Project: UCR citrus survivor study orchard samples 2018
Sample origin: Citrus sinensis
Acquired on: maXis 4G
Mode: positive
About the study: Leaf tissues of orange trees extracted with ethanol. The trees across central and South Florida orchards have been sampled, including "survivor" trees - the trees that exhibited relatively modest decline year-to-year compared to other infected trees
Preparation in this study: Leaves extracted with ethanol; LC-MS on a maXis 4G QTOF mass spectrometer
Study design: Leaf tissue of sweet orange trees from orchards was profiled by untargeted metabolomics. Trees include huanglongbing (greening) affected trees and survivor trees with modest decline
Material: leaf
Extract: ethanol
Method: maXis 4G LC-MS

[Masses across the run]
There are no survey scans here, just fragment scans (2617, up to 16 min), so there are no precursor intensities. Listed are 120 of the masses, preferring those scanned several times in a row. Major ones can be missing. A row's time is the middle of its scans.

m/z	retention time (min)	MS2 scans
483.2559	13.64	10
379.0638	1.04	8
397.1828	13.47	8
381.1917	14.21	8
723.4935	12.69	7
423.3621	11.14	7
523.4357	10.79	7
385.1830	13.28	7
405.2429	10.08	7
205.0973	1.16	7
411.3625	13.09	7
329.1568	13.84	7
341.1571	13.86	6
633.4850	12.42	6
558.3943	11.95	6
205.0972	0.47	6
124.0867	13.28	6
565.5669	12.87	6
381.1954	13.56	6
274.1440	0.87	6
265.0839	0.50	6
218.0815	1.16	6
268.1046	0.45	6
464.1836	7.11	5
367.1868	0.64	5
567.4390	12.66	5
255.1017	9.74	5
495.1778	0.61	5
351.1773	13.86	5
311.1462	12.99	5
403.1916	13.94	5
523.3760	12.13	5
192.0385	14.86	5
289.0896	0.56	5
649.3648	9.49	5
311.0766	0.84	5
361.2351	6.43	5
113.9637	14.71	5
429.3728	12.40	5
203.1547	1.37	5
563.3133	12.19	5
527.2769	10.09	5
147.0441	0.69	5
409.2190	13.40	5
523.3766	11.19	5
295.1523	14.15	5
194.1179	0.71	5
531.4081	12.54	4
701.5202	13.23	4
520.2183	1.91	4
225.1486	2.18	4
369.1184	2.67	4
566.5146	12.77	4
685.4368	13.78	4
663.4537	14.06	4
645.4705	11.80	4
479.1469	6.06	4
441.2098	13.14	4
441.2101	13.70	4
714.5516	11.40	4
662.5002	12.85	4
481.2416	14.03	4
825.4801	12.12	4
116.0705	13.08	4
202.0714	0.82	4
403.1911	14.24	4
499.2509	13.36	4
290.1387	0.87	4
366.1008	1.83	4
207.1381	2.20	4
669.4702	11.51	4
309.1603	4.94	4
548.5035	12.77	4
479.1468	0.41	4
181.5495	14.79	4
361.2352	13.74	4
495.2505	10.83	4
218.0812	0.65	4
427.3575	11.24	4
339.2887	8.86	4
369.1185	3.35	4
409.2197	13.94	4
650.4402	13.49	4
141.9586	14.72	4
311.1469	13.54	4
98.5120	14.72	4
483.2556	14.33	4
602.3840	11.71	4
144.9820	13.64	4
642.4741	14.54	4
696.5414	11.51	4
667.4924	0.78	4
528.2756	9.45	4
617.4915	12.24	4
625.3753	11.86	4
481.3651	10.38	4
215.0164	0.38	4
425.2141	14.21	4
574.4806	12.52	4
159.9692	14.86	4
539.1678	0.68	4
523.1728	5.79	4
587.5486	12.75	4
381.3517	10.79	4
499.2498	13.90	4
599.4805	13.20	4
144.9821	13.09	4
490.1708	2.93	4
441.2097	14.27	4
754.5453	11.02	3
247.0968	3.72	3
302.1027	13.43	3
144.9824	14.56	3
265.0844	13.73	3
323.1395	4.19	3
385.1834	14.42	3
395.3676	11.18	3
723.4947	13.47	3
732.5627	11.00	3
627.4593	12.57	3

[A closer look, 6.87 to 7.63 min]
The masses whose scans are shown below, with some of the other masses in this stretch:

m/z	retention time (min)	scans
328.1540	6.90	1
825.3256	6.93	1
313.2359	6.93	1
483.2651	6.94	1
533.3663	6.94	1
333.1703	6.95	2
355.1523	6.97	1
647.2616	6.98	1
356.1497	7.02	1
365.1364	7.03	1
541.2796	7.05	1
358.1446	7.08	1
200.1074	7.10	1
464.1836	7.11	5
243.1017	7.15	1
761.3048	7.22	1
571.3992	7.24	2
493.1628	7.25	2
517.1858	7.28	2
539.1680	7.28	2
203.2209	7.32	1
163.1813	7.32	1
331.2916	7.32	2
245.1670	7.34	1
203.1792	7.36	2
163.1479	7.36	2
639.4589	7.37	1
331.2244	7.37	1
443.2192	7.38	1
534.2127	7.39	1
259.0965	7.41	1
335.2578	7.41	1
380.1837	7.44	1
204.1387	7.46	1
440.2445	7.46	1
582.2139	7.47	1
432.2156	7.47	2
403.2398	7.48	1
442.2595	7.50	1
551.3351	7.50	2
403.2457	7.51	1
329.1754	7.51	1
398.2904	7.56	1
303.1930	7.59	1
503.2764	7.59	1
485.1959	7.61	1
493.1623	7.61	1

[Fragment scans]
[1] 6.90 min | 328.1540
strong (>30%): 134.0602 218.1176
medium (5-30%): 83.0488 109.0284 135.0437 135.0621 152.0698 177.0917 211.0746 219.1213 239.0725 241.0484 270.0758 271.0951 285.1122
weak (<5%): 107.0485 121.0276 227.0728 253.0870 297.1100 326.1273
Likely formula C19H21NO4 ([M+H]+, ion C19H22NO4+).
Fragment ions: 83.0488: C5H7O+; 109.0284: C6H5O2+; 121.0276: C7H5O2+; 134.0602: C8H8NO+; 135.0437: C8H7O2+; 152.0698: C8H10NO2+; 177.0917: C11H13O2+; 211.0746: C14H11O2+; 218.1176: C13H16NO2+; 241.0484: C14H9O4+ (C5H13N lost); 270.0758: C15H12NO4+ (C4H10 lost); 271.0951: C16H15O4+ (C3H7N lost); 285.1122: C17H17O4+ (C2H5N lost); 297.1100: C18H17O4+ (CH5N lost)

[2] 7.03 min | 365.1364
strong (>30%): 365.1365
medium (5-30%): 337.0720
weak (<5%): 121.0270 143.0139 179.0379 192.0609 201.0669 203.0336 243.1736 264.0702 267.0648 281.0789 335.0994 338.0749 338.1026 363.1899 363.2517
Ion formula C20H22NaO5+; adduct and structure open. This ion alone may not settle the call.

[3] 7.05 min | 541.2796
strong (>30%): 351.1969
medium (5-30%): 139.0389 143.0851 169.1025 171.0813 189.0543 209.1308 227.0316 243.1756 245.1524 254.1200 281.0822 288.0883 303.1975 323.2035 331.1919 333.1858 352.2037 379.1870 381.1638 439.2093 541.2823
Ion formula probably C31H41O8+.
Fragment ions: 139.0389: C7H7O3+; 143.0851: C11H11+; 171.0813: C12H11O+; 189.0543: C11H9O3+; 243.1756: C17H23O+; 245.1524: C16H21O2+; 281.0822: C17H13O4+; 331.1919: C20H27O4+; 333.1858: C23H25O2+; 351.1969: C23H27O3+; 352.2037: C23H28O3+•; 439.2093: C26H31O6+; 541.2823: C31H41O8+ precursor

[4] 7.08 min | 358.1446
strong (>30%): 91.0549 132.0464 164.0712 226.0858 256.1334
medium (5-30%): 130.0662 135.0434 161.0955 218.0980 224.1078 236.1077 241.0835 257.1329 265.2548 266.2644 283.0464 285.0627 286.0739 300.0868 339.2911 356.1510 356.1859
By mass alone: 91.0549 C7H7+. Possible markers: 91.0549 (benzyl or tropylium). Formula candidates: C20H21FNO4+ 0.35.

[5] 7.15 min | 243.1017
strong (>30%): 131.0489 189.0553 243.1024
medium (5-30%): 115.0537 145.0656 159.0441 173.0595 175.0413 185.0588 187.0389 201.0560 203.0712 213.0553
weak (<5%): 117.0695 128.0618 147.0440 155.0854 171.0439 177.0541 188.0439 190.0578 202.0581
Ion formula C15H15O3+; adduct and structure open. Class: Coumarins and derivatives.
Fragment ions: 115.0537: C9H7+; 117.0695: C9H9+; 131.0489: C9H7O+; 145.0656: C10H9O+ (C5H6O2 lost); 147.0440: C9H7O2+ (C6H8O lost); 155.0854: C12H11+ (C3H4O3 lost); 159.0441: C10H7O2+ (C5H8O lost); 171.0439: C11H7O2+ (C4H8O lost); 173.0595: C11H9O2+ (C4H6O lost); 177.0541: C10H9O3+ (C5H6 lost); 185.0588: C12H9O2+ (C3H6O lost); 187.0389: C11H7O3+ (C4H8 lost); 189.0553: C11H9O3+ (C4H6 lost); 203.0712: C12H11O3+ (C3H4 lost); 213.0553: C13H9O3+ (C2H6 lost); 243.1024: C15H15O3+ precursor

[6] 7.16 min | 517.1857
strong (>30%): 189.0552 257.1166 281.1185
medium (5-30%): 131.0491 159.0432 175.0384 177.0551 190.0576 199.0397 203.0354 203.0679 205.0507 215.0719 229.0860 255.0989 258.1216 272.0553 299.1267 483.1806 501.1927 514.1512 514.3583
Likely formula C30H28O8 ([M+H]+, ion C30H29O8+).
Fragment ions: 131.0491: C9H7O+; 159.0432: C10H7O2+; 175.0384: C10H7O3+; 177.0551: C10H9O3+; 189.0552: C11H9O3+; 199.0397: C12H7O3+; 205.0507: C11H9O4+; 229.0860: C14H13O3+; 257.1166: C16H17O3+; 281.1185: C18H17O3+; 299.1267: C18H19O4+

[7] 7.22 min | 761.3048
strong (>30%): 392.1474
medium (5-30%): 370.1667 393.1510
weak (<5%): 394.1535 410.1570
Ion formula probably C42H46N2NaO10+. This ion alone may not settle the call.

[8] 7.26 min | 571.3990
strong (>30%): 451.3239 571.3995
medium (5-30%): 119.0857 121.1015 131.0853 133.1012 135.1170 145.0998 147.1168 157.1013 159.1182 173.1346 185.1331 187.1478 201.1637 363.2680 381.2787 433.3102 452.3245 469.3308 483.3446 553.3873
Ion formula C35H55O6+; adduct and structure open.
Fragment ions: 119.0857: C9H11+; 121.1015: C9H13+; 131.0853: C10H11+; 133.1012: C10H13+; 135.1170: C10H15+; 147.1168: C11H15+; 157.1013: C12H13+; 185.1331: C14H17+; 187.1478: C14H19+; 201.1637: C15H21+; 363.2680: C26H35O+; 381.2787: C26H37O2+; 469.3308: C30H45O4+; 483.3446: C31H47O4+ (C4H8O2 lost); 553.3873: C35H53O5+ (H2O lost); 571.3995: C35H55O6+ precursor

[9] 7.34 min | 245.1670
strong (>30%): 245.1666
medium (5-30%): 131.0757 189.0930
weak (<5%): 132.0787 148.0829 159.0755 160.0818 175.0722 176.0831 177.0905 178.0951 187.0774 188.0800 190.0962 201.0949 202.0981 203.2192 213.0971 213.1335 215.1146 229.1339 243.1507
Not annotated.

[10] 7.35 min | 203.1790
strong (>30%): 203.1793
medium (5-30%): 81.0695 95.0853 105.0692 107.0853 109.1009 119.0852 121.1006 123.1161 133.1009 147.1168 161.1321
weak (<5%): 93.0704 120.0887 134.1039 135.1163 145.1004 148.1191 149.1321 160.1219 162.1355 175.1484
Ion formula C15H23+; adduct and structure open.
Fragment ions: 81.0695: C6H9+; 93.0704: C7H9+; 95.0853: C7H11+; 105.0692: C8H9+ (C7H14 lost); 107.0853: C8H11+ (C7H12 lost); 109.1009: C8H13+ (C7H10 lost); 119.0852: C9H11+ (C6H12 lost); 121.1006: C9H13+ (C6H10 lost); 123.1161: C9H15+ (C6H8 lost); 133.1009: C10H13+ (C5H10 lost); 135.1163: C10H15+ (C5H8 lost); 145.1004: C11H13+ (C4H10 lost); 147.1168: C11H15+ (C4H8 lost); 149.1321: C11H17+ (C4H6 lost); 161.1321: C12H17+ (C3H6 lost); 175.1484: C13H19+ (C2H4 lost); 203.1793: C15H23+ precursor

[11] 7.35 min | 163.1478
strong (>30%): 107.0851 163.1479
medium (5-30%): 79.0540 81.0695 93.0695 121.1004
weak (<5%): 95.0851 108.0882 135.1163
Ion formula C12H19+; adduct and structure open.
Fragment ions: 79.0540: C6H7+ (C6H12 lost); 81.0695: C6H9+ (C6H10 lost); 93.0695: C7H9+ (C5H10 lost); 95.0851: C7H11+ (C5H8 lost); 107.0851: C8H11+ (C4H8 lost); 121.1004: C9H13+ (C3H6 lost); 135.1163: C10H15+ (C2H4 lost); 163.1479: C12H19+ precursor

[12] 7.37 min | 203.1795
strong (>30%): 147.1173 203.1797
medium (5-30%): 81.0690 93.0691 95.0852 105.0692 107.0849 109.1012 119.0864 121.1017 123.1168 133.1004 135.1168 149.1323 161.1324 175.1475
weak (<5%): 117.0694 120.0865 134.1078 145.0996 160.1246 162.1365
Ion formula C15H23+; adduct and structure open.
Fragment ions: 81.0690: C6H9+; 93.0691: C7H9+; 95.0852: C7H11+; 105.0692: C8H9+ (C7H14 lost); 107.0849: C8H11+ (C7H12 lost); 109.1012: C8H13+ (C7H10 lost); 117.0694: C9H9+ (C6H14 lost); 119.0864: C9H11+ (C6H12 lost); 121.1017: C9H13+ (C6H10 lost); 123.1168: C9H15+ (C6H8 lost); 133.1004: C10H13+ (C5H10 lost); 135.1168: C10H15+ (C5H8 lost); 147.1173: C11H15+ (C4H8 lost); 149.1323: C11H17+ (C4H6 lost); 160.1246: C12H16+•; 161.1324: C12H17+ (C3H6 lost); 175.1475: C13H19+ (C2H4 lost); 203.1797: C15H23+ precursor

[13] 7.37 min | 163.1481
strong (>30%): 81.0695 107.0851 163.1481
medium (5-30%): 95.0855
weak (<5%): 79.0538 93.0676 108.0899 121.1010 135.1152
Ion formula C12H19+; adduct and structure open.
Fragment ions: 79.0538: C6H7+ (C6H12 lost); 81.0695: C6H9+ (C6H10 lost); 95.0855: C7H11+ (C5H8 lost); 107.0851: C8H11+ (C4H8 lost); 121.1010: C9H13+ (C3H6 lost); 163.1481: C12H19+ precursor

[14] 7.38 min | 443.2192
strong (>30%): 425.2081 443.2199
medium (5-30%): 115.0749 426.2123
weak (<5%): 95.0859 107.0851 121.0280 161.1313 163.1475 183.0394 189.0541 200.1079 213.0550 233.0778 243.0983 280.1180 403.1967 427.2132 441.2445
Ion formula probably C24H31N2O6+.
Fragment ions: 95.0859: C7H11+; 107.0851: C8H11+; 115.0749: C6H11O2+; 121.0280: C7H5O2+; 161.1313: C12H17+; 163.1475: C12H19+; 183.0394: C7H7N2O4+; 189.0541: C11H9O3+; 200.1079: C13H14NO+; 213.0550: C13H9O3+; 243.0983: C10H15N2O5+; 280.1180: C14H18NO5+; 425.2081: C24H29N2O5+ (H2O lost); 443.2199: C24H31N2O6+ precursor

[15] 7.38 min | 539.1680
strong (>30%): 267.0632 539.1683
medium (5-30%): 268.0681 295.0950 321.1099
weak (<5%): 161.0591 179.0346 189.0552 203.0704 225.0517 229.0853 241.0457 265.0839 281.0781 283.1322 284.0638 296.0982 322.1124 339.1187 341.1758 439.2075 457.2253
This mass peaks at the same time as that of scan 6, and together they fit one molecule, C30H28O8, as [M+H]+ there and [M+Na]+ here. That would make the ion C30H28NaO8+.
Fragment ions: 161.0591: C10H9O2+; 189.0552: C11H9O3+; 229.0853: C14H13O3+; 265.0839: C15H14NaO3+; 281.0781: C15H14NaO4+; 539.1683: C30H28NaO8+ precursor

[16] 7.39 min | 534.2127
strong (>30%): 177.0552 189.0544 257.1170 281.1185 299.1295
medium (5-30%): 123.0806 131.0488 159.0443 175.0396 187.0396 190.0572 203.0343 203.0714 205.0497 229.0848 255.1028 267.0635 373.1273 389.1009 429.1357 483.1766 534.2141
Ion formula C30H32NO8+; adduct and structure open. This ion alone may not settle the call.
Fragment ions: 123.0806: C8H11O+; 131.0488: C9H7O+; 159.0443: C10H7O2+; 175.0396: C10H7O3+; 177.0552: C10H9O3+; 187.0396: C11H7O3+; 189.0544: C11H9O3+; 203.0343: C11H7O4+; 203.0714: C12H11O3+; 205.0497: C11H9O4+; 229.0848: C14H13O3+; 255.1028: C16H15O3+; 257.1170: C16H17O3+; 267.0635: C16H11O4+; 281.1185: C18H17O3+; 373.1273: C20H21O7+; 389.1009: C23H17O6+; 534.2141: C30H32NO8+ precursor

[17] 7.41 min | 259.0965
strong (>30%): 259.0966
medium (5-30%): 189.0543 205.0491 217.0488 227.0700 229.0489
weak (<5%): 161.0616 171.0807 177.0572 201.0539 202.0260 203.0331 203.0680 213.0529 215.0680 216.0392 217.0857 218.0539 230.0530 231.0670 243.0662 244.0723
Likely formula C15H14O4 ([M+H]+, ion C15H15O4+). Class: Coumarins and derivatives.
Fragment ions: 171.0807: C12H11O+ (C3H4O3 lost); 189.0543: C11H9O3+ (C4H6O lost); 201.0539: C12H9O3+ (C3H6O lost); 203.0331: C11H7O4+ (C4H8 lost); 205.0491: C11H9O4+ (C4H6 lost); 217.0488: C12H9O4+ (C3H6 lost); 217.0857: C13H13O3+ (C2H2O lost); 227.0700: C14H11O3+ (CH4O lost); 229.0489: C13H9O4+ (C2H6 lost); 243.0662: C14H11O4+ (CH4 lost); 244.0723: C14H12O4+•; 259.0966: C15H15O4+ precursor
Chance of each structure for C15H14O4 [M+H]+: 24% Xanthoxyletin, COc1c2c(cc3oc(=O)ccc13)OC(C)(C)C=C2; 7% 5-Methoxyseselin, COc1cc2c(c3oc(=O)ccc13)C=CC(C)(C)O2; 69% other

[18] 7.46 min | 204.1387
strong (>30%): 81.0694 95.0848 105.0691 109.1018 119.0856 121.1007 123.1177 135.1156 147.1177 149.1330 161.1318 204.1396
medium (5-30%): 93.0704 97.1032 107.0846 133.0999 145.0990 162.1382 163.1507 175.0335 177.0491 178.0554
Ion formula C13H18NO+; adduct and structure open.
Fragment ions: 81.0694: C6H9+; 93.0704: C7H9+; 95.0848: C7H11+; 105.0691: C8H9+ (C5H9NO lost); 107.0846: C8H11+ (C5H7NO lost); 109.1018: C8H13+ (C5H5NO lost); 119.0856: C9H11+ (C4H7NO lost); 121.1007: C9H13+ (C4H5NO lost); 123.1177: C9H15+ (C4H3NO lost); 147.1177: C11H15+ (C2H3NO lost); 149.1330: C11H17+ (C2HNO lost); 161.1318: C12H17+ (HNCO lost); 204.1396: C13H18NO+ precursor

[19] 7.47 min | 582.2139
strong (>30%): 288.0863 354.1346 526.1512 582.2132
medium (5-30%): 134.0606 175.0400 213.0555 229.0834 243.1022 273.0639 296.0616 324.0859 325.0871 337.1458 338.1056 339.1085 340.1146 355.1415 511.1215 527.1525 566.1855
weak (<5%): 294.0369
Losses from the precursor: C4H8 to 526.1512. Formula candidates: C22H36N3O15+ 0.12.

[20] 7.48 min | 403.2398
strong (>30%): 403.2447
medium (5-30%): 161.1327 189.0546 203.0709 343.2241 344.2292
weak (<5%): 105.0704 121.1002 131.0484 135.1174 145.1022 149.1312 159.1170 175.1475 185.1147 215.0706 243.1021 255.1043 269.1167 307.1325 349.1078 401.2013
By mass alone: 161.1327 C12H17+, 159.1170 C12H15+, 135.1174 C10H15+, 105.0704 C8H9+.

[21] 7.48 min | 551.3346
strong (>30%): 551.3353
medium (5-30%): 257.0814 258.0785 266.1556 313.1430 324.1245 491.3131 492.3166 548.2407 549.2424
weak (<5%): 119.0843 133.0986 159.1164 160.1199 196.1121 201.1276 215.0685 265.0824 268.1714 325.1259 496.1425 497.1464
Likely formula C32H48O6 ([M+Na]+, ion C32H48NaO6+).

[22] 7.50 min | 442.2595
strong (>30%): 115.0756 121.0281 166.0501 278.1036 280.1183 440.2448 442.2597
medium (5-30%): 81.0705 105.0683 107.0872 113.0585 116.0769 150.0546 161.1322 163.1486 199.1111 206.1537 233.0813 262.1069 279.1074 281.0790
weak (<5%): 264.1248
Formula candidates: C26H36NO5+ 0.59. Under C26H36NO5+: assigned product ions: 280.1183 C14H18NO5+, 278.1036 C14H16NO5+, 262.1069 C14H16NO4+, 233.0813 C13H13O4+, 206.1537 C13H20NO+, 199.1111 C14H15O+, 166.0501 C8H8NO3+, 163.1486 C12H19+, 161.1322 C12H17+, 150.0546 C8H8NO2+, 121.0281 C7H5O2+, 115.0756 C6H11O2+, 81.0705 C6H9+.

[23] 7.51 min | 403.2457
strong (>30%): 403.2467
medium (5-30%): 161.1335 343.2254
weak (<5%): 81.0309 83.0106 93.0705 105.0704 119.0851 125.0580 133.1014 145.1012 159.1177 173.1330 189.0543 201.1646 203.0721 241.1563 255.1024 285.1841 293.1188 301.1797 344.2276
Likely formula C22H36O5 ([M+Na]+, ion C22H36NaO5+). Class: Prenol lipids.
Fragment ions: 81.0309: C3H6NaO+; 83.0106: C2H4NaO2+; 105.0704: C8H9+; 119.0851: C9H11+; 125.0580: C5H10NaO2+; 133.1014: C10H13+; 145.1012: C11H13+; 159.1177: C12H15+; 189.0543: C11H9O3+; 201.1646: C15H21+; 241.1563: C15H22NaO+; 301.1797: C19H25O3+; 403.2467: C22H36NaO5+ precursor

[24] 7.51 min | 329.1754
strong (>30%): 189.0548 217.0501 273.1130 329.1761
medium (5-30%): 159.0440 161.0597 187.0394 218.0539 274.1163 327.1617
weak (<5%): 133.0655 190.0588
Likely formula C20H24O4 ([M+H]+, ion C20H25O4+).
Fragment ions: 133.0655: C9H9O+; 159.0440: C10H7O2+; 161.0597: C10H9O2+; 187.0394: C11H7O3+; 189.0548: C11H9O3+; 217.0501: C12H9O4+; 273.1130: C16H17O4+ (C4H8 lost); 329.1761: C20H25O4+ precursor

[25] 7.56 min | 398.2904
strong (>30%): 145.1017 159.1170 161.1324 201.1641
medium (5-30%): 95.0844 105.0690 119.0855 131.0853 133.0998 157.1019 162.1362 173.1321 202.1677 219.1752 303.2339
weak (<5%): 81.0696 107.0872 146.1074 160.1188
Elutes with scan 23, and together they fit one molecule, C22H36O5, as [M+Na]+ there and [M+NH4]+ here. So this ion is probably C22H40NO5+.
Fragment ions: 95.0844: C7H11+; 105.0690: C8H9+; 119.0855: C9H11+; 131.0853: C10H11+; 145.1017: C11H13+; 157.1019: C12H13+; 159.1170: C12H15+; 161.1324: C12H17+; 173.1321: C13H17+; 201.1641: C15H21+; 219.1752: C15H23O+

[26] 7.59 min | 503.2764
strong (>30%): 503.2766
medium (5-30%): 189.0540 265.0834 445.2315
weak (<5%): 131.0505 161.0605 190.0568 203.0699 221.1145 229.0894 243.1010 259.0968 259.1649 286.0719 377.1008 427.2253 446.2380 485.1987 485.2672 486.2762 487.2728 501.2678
Losses from the precursor: H2O to 485.2672.

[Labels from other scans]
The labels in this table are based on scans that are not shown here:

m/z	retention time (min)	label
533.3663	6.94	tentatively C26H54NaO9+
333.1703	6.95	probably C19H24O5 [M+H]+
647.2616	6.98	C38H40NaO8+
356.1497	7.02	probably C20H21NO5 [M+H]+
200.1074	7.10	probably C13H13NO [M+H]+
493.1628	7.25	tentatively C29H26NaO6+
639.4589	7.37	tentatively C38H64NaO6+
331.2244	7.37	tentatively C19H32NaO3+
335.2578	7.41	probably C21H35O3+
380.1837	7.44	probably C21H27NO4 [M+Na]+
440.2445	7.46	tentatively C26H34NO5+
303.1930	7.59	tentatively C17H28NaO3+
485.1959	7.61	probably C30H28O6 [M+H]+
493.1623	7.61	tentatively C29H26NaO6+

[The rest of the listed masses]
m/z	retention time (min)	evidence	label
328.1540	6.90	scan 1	probably C19H21NO4 [M+H]+
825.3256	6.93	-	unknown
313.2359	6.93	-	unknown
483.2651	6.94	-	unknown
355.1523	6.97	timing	probably [M+Na]+ of the molecule that gives 333.1703 (C19H24O5)
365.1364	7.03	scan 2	probably C20H22NaO5+
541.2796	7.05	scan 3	tentatively C31H41O8+
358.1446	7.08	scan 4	unknown
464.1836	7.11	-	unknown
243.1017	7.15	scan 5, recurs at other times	C15H15O3+ (perhaps background, or a peak's tail)
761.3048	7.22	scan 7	tentatively C42H46N2NaO10+
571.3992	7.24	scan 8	C35H55O6+
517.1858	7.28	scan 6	probably C30H28O8 [M+H]+
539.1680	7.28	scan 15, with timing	probably [M+Na]+ of the molecule that gives 517.1858 (C30H28O8)
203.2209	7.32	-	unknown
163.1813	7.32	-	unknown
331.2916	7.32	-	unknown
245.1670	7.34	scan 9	unknown
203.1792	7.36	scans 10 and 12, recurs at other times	C15H23+ (perhaps background, or a peak's tail)
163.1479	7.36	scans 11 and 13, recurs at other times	C12H19+ (perhaps background, or a peak's tail)
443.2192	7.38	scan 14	tentatively C24H31N2O6+
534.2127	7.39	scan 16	probably C30H32NO8+
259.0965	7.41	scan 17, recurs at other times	probably C15H14O4 [M+H]+ (perhaps background, or a peak's tail)
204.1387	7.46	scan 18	C13H18NO+
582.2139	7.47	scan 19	unknown
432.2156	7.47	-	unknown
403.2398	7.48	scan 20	unknown
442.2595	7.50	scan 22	unknown
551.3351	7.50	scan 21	probably C32H48O6 [M+Na]+
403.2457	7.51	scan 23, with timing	probably [M+Na]+ of the molecule that gives 398.2904 (C22H36O5)
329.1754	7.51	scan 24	probably C20H24O4 [M+H]+
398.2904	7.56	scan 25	probably C22H36O5 [M+NH4]+
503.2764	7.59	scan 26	unknown

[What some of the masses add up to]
- At 6.95 min, 2 masses probably come from one molecule, C19H24O5: 333.1703 [M+H]+ and 355.1523 [M+Na]+.
- At 7.28 min, 2 masses probably come from one molecule, C30H28O8: 517.1858 [M+H]+ and 539.1680 [M+Na]+.
- At 7.56 min, 2 masses probably come from one molecule, C22H36O5: 398.2904 [M+NH4]+ and 403.2457 [M+Na]+.